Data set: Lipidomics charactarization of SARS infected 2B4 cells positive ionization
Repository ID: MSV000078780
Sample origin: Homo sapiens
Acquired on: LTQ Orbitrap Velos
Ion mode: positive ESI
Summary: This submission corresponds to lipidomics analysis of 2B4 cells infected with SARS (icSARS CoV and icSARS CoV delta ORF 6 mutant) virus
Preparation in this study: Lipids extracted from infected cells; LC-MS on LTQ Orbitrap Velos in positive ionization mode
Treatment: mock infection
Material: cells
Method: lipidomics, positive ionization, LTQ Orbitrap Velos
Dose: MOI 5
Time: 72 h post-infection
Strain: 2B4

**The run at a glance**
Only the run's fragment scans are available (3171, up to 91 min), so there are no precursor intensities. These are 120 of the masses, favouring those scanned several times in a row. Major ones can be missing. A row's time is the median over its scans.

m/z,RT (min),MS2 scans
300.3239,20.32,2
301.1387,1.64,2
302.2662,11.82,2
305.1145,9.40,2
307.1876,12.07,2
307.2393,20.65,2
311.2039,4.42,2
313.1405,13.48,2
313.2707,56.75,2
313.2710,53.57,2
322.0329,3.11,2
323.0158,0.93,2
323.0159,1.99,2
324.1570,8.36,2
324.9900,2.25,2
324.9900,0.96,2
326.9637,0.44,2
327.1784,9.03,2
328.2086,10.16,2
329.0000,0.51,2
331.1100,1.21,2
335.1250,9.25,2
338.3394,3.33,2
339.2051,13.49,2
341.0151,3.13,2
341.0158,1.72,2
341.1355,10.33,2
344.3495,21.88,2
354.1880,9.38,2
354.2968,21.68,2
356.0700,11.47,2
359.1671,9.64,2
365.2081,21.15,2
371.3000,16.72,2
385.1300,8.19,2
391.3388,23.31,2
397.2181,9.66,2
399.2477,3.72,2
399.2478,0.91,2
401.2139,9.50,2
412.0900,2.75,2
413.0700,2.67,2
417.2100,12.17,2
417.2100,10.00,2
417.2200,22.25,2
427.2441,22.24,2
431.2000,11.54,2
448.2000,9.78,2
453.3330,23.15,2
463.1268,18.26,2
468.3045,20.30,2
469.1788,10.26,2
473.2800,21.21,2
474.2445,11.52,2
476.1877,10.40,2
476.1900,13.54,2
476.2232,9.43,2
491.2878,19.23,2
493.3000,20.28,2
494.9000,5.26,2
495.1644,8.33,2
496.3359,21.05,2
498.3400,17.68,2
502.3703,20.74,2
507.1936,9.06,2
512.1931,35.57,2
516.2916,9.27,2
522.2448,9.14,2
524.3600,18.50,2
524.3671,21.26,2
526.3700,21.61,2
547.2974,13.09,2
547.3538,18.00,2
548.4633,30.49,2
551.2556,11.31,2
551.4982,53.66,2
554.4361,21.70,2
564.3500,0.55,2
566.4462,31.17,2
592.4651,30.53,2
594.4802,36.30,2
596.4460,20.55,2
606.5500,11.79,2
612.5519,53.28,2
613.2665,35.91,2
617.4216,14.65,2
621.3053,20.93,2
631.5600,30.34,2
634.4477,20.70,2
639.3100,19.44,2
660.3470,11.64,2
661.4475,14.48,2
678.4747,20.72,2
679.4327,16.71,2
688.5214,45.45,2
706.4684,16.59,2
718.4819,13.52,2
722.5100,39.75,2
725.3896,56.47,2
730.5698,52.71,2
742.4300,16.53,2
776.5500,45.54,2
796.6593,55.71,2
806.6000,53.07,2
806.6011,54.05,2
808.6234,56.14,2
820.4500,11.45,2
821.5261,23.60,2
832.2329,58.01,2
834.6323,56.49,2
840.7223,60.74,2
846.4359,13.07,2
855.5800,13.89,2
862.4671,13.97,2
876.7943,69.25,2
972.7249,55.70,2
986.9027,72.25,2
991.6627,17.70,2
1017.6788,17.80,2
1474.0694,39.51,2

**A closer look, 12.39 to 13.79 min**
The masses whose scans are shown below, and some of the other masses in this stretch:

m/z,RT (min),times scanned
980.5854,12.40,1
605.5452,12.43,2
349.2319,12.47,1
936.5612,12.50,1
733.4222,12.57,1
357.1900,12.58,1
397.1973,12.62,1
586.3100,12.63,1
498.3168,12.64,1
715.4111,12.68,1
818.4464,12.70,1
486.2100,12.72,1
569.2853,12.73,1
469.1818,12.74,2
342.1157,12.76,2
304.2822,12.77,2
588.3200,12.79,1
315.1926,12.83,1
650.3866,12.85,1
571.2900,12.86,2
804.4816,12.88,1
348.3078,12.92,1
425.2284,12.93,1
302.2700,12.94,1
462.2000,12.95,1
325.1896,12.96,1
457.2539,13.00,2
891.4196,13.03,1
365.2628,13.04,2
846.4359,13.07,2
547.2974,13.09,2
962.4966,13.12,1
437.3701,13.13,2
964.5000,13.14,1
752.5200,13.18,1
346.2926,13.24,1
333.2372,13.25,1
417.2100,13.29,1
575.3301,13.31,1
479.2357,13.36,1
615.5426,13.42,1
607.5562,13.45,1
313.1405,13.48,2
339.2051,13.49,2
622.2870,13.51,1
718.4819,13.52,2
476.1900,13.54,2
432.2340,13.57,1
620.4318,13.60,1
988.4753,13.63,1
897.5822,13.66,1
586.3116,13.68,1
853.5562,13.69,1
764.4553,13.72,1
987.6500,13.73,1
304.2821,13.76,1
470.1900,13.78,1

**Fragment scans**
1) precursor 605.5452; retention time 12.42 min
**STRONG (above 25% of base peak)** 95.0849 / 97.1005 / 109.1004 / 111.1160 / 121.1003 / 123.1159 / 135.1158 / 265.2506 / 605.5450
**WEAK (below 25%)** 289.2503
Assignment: Ion C39H73O4+, likely [M+H-H2O]+ of C39H74O5; structure open. Likely class: Glycerolipids.
Peak formulas, by exact mass:
- 605.5450 C39H73O4+ precursor
- 289.2503 C20H33O+
- 265.2506 C18H33O+
- 135.1158 C10H15+
- 123.1159 C9H15+
- 121.1003 C9H13+
- 111.1160 C8H15+
- 109.1004 C8H13+
- 97.1005 C7H13+
- 95.0849 C7H11+

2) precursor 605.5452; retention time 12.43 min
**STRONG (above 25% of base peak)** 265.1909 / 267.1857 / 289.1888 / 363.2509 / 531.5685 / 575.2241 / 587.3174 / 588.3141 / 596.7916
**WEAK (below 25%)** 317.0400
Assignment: The ion is C39H73O4+. This scan alone may not settle the call. Some main peaks are unassigned, so the spectrum may be mixed.

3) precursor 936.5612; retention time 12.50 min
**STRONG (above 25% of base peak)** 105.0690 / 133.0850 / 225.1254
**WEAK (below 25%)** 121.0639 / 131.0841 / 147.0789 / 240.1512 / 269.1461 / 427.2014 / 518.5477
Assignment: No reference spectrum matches. No confident formula. By mass alone: 133.0850 C6H13O3+, 131.0841 C10H11+, 121.0639 C8H9O+, 105.0690 C8H9+.

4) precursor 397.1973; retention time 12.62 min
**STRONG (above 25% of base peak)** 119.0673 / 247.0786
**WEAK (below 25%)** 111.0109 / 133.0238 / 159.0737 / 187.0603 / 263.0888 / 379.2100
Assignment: Tentative composition C24H29O5+. This scan alone may not settle the call. Some main peaks are unassigned, so the spectrum may be mixed.

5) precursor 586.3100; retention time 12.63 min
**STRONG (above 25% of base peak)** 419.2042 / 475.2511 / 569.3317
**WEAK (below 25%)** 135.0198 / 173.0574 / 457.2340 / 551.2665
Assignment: The ion is C36H44NO6+. This scan alone may not settle the call. Some main peaks are unassigned, so the spectrum may be mixed.

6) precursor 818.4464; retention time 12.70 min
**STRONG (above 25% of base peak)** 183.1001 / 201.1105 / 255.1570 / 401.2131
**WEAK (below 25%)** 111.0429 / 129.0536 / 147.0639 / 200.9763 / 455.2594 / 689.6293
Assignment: Ion C40H68NO16+, likely [M+NH4]+ of C40H64O16; structure open.
Peak formulas, by exact mass:
- 455.2594 C24H39O8+
- 401.2131 C20H33O8+
- 255.1570 C14H23O4+
- 201.1105 C10H17O4+
- 183.1001 C10H15O3+
- 129.0536 C6H9O3+
- 111.0429 C6H7O2+
Structure candidates for C40H64O16 [M+NH4]+, most likely first:
- O=C1CCCCC(=O)OCCCCOC(=O)CCCCC(=O)OCCCCOC(=O)CCCCC(=O)OCCCCOC(=O)CCCCC(=O)OCCCCO1: 0.35
- not listed: 0.65

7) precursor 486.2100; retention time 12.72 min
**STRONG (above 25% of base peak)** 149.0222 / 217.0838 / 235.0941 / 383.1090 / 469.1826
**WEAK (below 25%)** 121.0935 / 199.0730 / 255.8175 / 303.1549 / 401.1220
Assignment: Ion C26H32NO8+, likely [M+NH4]+ of C26H28O8; structure open.
Peak formulas, by exact mass:
- 469.1826 C26H29O8+ loss of NH3
- 383.1090 C21H19O7+
- 235.0941 C13H15O4+
- 217.0838 C13H13O3+
- 199.0730 C13H11O2+
- 149.0222 C8H5O3+
Structure candidates for C26H28O8 [M+NH4]+, most likely first:
- CC1(C)COC(=O)c2ccc(cc2)C(=O)OCC(C)(C)COC(=O)c2ccc(cc2)C(=O)OC1: 0.23
- CC1(C)COC(=O)c2cccc(c2)C(=O)OCC(C)(C)COC(=O)c2cccc(c2)C(=O)OC1: 0.20
- CC1(C)COC(=O)c2ccccc2C(=O)OCC(C)(C)COC(=O)c2ccccc2C(=O)OC1: 0.17
- O=C1OCCCCCOC(=O)c2ccc(cc2)C(=O)OCCCCCOC(=O)c2ccc1cc2: 0.04
- not listed: 0.36

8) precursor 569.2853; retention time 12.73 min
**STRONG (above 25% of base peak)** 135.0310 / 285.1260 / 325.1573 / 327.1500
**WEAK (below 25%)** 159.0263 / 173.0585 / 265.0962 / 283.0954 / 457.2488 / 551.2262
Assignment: Ion C36H41O6+, likely [M+H]+ of C36H40O6; structure open. Likely class: Benzene and substituted derivatives. This scan alone may not settle the call.
Peak formulas, by exact mass:
- 457.2488 C34H33O+
- 325.1573 C24H21O+
- 285.1260 C21H17O+
- 283.0954 C17H15O4+
- 173.0585 C11H9O2+
Structure candidates for C36H40O6 [M+H]+, most likely first:
- CC1(C)c2ccc(cc2)OCC(O)COc2ccc(cc2)C(C)(C)c2ccc(cc2)OCC(O)COc2ccc1cc2: 0.22
- CC(C)(c1ccc(O)cc1)c1ccc(OCC(O)COc2ccc(C(C)(C)c3ccc(OCC4CO4)cc3)cc2)cc1: 0.18
- not listed: 0.60

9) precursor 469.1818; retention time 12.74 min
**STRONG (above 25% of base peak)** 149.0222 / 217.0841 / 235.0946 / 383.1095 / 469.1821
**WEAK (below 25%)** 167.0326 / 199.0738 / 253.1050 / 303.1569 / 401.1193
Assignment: Elutes with scan 7, and the two masses fit one molecule, C26H28O8, as [M+NH4]+ there and [M+H]+ here. The ion is then C26H29O8+.
Peak formulas, by exact mass:
- 469.1821 C26H29O8+ precursor
- 383.1095 C21H19O7+ loss of C5H10O
- 303.1569 C18H23O4+
- 253.1050 C13H17O5+
- 235.0946 C13H15O4+
- 217.0841 C13H13O3+
- 199.0738 C13H11O2+
- 149.0222 C8H5O3+

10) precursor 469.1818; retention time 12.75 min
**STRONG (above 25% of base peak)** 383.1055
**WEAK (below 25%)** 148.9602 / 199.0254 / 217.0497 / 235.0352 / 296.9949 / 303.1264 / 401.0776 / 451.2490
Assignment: Appears at about the same time as scan 7, and together they fit one molecule, C26H28O8, as [M+NH4]+ there and [M+H]+ here. So this ion is probably C26H29O8+.

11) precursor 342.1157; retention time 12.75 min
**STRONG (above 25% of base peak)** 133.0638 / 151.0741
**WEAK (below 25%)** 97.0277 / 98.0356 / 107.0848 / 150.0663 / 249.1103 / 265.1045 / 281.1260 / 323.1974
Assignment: Formula only (level 4): ion C15H20NO8+; adduct uncertain.
Peak formulas, by exact mass:
- 151.0741 C9H11O2+
- 150.0663 C9H10O2+•
- 133.0638 C9H9O+
- 97.0277 C5H5O2+

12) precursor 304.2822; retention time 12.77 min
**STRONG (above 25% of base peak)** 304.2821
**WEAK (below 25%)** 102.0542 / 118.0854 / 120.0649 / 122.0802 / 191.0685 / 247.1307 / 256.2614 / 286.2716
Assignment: Tentatively N,N-bis(2-hydroxyethyl)tridecan-1-amine oxide, CCCCCCCCCCCCC[N+]([O-])(CCO)CCO or a related isomer (C17H37NO3, [M+H]+). Likely class: Organonitrogen compounds.
Peak formulas, by exact mass:
- 304.2821 C17H38NO3+ precursor
- 286.2716 C17H36NO2+ loss of H2O
- 256.2614 C16H34NO+ loss of CH4O2
- 122.0802 C4H12NO3+
- 118.0854 C5H12NO2+

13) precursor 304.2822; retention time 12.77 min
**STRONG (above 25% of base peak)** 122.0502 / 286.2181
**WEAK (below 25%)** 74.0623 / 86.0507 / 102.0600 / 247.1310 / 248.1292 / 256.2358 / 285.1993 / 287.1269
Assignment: Tentative composition C17H38NO3+. This scan alone may not settle the call. Some main peaks are unassigned, so the spectrum may be mixed.

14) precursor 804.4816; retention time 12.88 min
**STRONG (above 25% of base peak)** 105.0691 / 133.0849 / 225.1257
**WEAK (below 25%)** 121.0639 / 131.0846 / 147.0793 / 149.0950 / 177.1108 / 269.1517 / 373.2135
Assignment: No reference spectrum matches. No confident formula. By mass alone: 149.0950 C10H13O+, 133.0849 C6H13O3+, 131.0846 C10H11+, 121.0639 C8H9O+, 105.0691 C8H9+.

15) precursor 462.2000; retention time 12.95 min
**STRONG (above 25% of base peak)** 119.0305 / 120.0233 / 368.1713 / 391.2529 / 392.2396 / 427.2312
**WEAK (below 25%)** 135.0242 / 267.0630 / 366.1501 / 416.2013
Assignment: Tentative composition C26H28N3O5+. This scan alone may not settle the call. Some main peaks are unassigned, so the spectrum may be mixed.

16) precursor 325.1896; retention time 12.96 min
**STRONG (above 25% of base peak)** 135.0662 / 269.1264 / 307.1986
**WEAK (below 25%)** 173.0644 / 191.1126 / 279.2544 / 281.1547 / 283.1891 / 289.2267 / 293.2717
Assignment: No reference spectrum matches. Formula candidates: C20H25N2O2+, score 0.39. Neutral losses: C4H8 to 269.1264.

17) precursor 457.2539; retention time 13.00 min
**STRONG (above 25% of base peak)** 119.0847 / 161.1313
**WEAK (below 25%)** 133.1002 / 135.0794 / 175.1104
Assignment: Tentative composition C27H37O6+. This scan alone may not settle the call.
Peak formulas, by exact mass:
- 161.1313 C12H17+
- 133.1002 C10H13+
- 119.0847 C9H11+

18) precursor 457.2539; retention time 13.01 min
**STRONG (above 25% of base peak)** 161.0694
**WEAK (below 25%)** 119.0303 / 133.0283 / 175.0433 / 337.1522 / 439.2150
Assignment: Tentative composition C27H37O6+. This scan alone may not settle the call. Some main peaks are unassigned, so the spectrum may be mixed.

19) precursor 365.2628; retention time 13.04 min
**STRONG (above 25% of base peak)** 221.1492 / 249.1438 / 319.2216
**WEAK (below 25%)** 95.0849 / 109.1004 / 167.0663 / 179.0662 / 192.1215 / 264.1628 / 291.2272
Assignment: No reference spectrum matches. Formula candidates: C20H36F3O2+, score 0.17. Neutral losses: C2H6O to 319.2216. By mass alone: 95.0849 C7H11+.

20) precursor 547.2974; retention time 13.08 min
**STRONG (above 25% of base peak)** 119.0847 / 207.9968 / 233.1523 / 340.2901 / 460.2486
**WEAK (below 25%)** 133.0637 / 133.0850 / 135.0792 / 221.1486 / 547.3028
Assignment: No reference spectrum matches. No confident formula. By mass alone: 135.0792 C9H11O+, 133.0850 C6H13O3+, 119.0847 C9H11+.

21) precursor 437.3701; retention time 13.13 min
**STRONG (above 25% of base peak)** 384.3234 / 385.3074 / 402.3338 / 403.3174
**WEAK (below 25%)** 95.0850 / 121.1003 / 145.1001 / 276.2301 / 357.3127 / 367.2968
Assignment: Tentative composition C26H49N2O3+. This scan alone may not settle the call.

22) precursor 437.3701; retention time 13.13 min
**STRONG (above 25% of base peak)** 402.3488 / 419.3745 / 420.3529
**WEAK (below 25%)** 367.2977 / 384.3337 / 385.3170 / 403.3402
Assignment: Tentative composition C26H49N2O3+. This scan alone may not settle the call. Some main peaks are unassigned, so the spectrum may be mixed.

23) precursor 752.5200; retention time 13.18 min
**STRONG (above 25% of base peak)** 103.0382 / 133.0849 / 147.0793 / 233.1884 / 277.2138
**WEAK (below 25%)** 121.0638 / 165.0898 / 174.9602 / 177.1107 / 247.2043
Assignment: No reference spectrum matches. Formula candidates: C39H79NO8PS+, score 0.09. By mass alone: 133.0849 C6H13O3+, 121.0638 C8H9O+, 103.0382 C4H7O3+.

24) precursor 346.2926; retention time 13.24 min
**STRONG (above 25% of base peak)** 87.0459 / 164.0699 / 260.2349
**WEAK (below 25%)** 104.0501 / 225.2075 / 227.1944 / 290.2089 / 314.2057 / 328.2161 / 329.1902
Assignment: The ion is C19H40NO4+. This scan alone may not settle the call. Some main peaks are unassigned, so the spectrum may be mixed.

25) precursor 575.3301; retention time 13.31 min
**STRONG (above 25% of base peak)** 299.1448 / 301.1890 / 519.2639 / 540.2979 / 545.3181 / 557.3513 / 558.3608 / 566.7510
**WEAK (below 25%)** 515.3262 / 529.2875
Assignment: Tentative composition C34H48NaO6+. Some main peaks are unassigned, so the spectrum may be mixed.

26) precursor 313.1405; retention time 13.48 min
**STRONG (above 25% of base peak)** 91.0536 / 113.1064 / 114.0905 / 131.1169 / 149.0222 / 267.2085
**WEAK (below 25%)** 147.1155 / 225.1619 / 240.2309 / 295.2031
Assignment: Ion C19H21O4+, likely [M+H]+ of C19H20O4; structure open.

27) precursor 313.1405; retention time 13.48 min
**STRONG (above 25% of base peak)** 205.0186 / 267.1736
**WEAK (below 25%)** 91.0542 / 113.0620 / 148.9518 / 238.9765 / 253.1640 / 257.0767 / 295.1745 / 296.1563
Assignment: The ion is C19H21O4+. This scan alone may not settle the call. Some main peaks are unassigned, so the spectrum may be mixed.

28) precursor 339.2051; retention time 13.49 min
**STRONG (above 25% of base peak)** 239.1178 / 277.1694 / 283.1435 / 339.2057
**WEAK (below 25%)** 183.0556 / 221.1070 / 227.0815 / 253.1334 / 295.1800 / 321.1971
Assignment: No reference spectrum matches. Formula candidates: C20H32ClO2+, score 0.22. Neutral losses: C4H8 to 283.1435.

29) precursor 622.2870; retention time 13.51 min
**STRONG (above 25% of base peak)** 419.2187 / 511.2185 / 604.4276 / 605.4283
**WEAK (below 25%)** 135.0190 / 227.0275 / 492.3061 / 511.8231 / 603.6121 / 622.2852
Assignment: Ion C36H45ClNO6+, likely [M+NH4]+ of C36H41ClO6; structure open. Likely class: Benzene and substituted derivatives. This scan alone may not settle the call.
Peak formulas, by exact mass:
- 622.2852 C36H45ClNO6+ precursor
- 511.2185 C30H36ClO5+
- 419.2187 C27H31O4+
- 135.0190 C5H8ClO2+
Structure candidates for C36H41ClO6 [M+NH4]+, most likely first:
- CC(C)(c1ccc(O)cc1)c1ccc(OCC(O)COc2ccc(C(C)(C)c3ccc(OCC(O)CCl)cc3)cc2)cc1 (in silico): 0.18
- not listed: 0.82

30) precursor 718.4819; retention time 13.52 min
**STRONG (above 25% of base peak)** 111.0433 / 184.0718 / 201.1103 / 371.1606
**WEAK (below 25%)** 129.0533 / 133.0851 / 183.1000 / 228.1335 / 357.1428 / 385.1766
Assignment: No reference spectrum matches. No confident formula. By mass alone: 133.0851 C6H13O3+, 111.0433 C6H7O2+.

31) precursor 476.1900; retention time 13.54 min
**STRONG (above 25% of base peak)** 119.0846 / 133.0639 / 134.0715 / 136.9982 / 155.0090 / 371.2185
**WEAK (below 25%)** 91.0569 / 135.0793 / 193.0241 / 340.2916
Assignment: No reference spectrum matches. Formula candidates: C23H31N3O6P+, score 0.10. By mass alone: 135.0793 C9H11O+, 119.0846 C9H11+.

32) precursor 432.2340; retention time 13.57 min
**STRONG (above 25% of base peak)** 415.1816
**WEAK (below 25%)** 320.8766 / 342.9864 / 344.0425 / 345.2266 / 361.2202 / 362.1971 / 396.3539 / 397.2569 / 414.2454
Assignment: Tentative composition C24H34NO6+. This scan alone may not settle the call. Some main peaks are unassigned, so the spectrum may be mixed.

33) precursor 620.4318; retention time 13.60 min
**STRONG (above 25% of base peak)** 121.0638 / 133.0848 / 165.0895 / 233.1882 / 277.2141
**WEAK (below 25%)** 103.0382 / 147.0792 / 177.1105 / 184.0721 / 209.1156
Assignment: Ion C32H62NO10+, likely [M+NH4]+ of C32H58O10; structure open. Likely class: Benzene and substituted derivatives.
Peak formulas, by exact mass:
- 277.2141 C18H29O2+
- 233.1882 C16H25O+
- 209.1156 C12H17O3+
- 177.1105 C8H17O4+
- 165.0895 C10H13O2+
- 147.0792 C10H11O+
- 133.0848 C6H13O3+
- 121.0638 C8H9O+
- 103.0382 C4H7O3+
Structure candidates for C32H58O10 [M+NH4]+, most likely first:
- Igepal CA, CC(C)(C)CC(C)(C)c1ccc(OCCOCCOCCOCCOCCOCCOCCOCCOCCO)cc1: 0.44
- CCCCCCCCc1ccc(OCCOCCOCCOCCOCCOCCOCCOCCOCCO)cc1: 0.14
- not listed: 0.42

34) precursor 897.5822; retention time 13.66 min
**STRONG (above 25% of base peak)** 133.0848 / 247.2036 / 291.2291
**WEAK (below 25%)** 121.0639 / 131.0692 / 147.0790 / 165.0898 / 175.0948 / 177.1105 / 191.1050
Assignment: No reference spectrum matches. No confident formula. By mass alone: 133.0848 C6H13O3+, 131.0692 C6H11O3+, 121.0639 C8H9O+.

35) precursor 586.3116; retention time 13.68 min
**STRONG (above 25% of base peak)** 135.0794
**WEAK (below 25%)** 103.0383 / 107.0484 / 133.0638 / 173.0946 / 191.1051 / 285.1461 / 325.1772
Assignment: Ion C36H44NO6+, likely [M+NH4]+ of C36H40O6; structure open. Likely class: Benzene and substituted derivatives.
Peak formulas, by exact mass:
- 325.1772 C21H25O3+
- 285.1461 C18H21O3+
- 191.1051 C12H15O2+
- 173.0946 C12H13O+
- 135.0794 C9H11O+
- 133.0638 C9H9O+
- 107.0484 C7H7O+
Structure candidates for C36H40O6 [M+NH4]+, most likely first:
- CC(C)(c1ccc(O)cc1)c1ccc(OCC(O)COc2ccc(C(C)(C)c3ccc(OCC4CO4)cc3)cc2)cc1: 0.22
- CC1(C)c2ccc(cc2)OCC(O)COc2ccc(cc2)C(C)(C)c2ccc(cc2)OCC(O)COc2ccc1cc2: 0.22
- not listed: 0.56

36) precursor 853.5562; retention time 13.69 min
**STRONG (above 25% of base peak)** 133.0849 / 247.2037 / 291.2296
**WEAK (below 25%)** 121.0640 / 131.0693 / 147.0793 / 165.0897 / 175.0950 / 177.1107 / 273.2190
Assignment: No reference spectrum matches. No confident formula. By mass alone: 133.0849 C6H13O3+, 131.0693 C6H11O3+, 121.0640 C8H9O+.

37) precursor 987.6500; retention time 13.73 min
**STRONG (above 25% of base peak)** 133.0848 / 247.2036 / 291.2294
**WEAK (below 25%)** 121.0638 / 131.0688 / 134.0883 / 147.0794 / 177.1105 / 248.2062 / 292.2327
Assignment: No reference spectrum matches. No confident formula. By mass alone: 133.0848 C6H13O3+, 121.0638 C8H9O+.

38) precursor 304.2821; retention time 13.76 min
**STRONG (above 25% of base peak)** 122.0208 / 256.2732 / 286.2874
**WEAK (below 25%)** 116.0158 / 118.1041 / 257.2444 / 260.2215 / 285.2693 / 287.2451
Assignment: Tentative composition C17H38NO3+. This scan alone may not settle the call. Some main peaks are unassigned, so the spectrum may be mixed.

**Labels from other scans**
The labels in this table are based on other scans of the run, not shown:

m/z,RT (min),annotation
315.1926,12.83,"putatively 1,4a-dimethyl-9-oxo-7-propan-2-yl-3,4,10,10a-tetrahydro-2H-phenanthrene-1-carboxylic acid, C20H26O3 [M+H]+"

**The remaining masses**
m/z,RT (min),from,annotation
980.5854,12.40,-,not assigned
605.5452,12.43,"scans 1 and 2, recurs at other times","probably C39H74O5 [M+H-H2O]+ (perhaps background, or a peak's tail)"
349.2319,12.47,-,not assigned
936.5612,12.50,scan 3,not assigned
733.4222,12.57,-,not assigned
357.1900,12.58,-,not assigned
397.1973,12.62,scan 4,tentatively C24H29O5+ (the spectrum may be mixed)
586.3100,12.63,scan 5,probably C36H44NO6+ (the spectrum may be mixed)
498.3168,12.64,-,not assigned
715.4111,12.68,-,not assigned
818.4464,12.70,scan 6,probably C40H64O16 [M+NH4]+
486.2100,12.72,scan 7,probably C26H28O8 [M+NH4]+
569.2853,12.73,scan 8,probably C36H40O6 [M+H]+
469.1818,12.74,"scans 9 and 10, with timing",probably [M+H]+ of the molecule that gives 486.2100 (C26H28O8)
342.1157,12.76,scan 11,C15H20NO8+
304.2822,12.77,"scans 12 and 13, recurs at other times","tentatively N,N-bis(2-hydroxyethyl)tridecan-1-amine oxide or an isomer, C17H37NO3 [M+H]+, usually a lab contaminant (perhaps background, or a peak's tail)"
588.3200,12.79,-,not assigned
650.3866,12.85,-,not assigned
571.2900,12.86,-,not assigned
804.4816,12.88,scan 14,not assigned
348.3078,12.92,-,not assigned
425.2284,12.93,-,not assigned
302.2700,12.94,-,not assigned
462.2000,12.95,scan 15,tentatively C26H28N3O5+ (the spectrum may be mixed)
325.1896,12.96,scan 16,not assigned
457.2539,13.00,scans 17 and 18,tentatively C27H37O6+
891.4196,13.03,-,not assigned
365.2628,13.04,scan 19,not assigned
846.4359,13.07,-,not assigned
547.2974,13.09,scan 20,not assigned
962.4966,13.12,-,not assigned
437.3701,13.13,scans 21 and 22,tentatively C26H49N2O3+
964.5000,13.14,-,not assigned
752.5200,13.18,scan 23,not assigned
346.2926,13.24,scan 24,probably C19H40NO4+ (the spectrum may be mixed)
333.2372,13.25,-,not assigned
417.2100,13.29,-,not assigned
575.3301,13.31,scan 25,tentatively C34H48NaO6+ (the spectrum may be mixed)
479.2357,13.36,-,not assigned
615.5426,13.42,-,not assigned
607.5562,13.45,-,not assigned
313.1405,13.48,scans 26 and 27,probably C19H20O4 [M+H]+
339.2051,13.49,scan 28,not assigned
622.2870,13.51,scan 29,probably C36H41ClO6 [M+NH4]+
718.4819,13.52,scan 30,not assigned
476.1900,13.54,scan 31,not assigned
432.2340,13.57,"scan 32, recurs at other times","tentatively C24H34NO6+ (the spectrum may be mixed) (perhaps background, or a peak's tail)"
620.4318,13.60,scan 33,probably C32H58O10 [M+NH4]+
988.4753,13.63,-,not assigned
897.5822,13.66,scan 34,not assigned
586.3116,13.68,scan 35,probably C36H40O6 [M+NH4]+
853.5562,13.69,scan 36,not assigned
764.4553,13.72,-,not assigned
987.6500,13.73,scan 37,not assigned
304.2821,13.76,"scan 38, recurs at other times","tentatively C17H38NO3+ (the spectrum may be mixed) (perhaps background, or a peak's tail)"
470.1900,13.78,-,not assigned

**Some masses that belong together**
- At 12.72 min, 2 masses probably come from one molecule, C26H28O8: 486.2100 [M+NH4]+ and 469.1818 [M+H]+.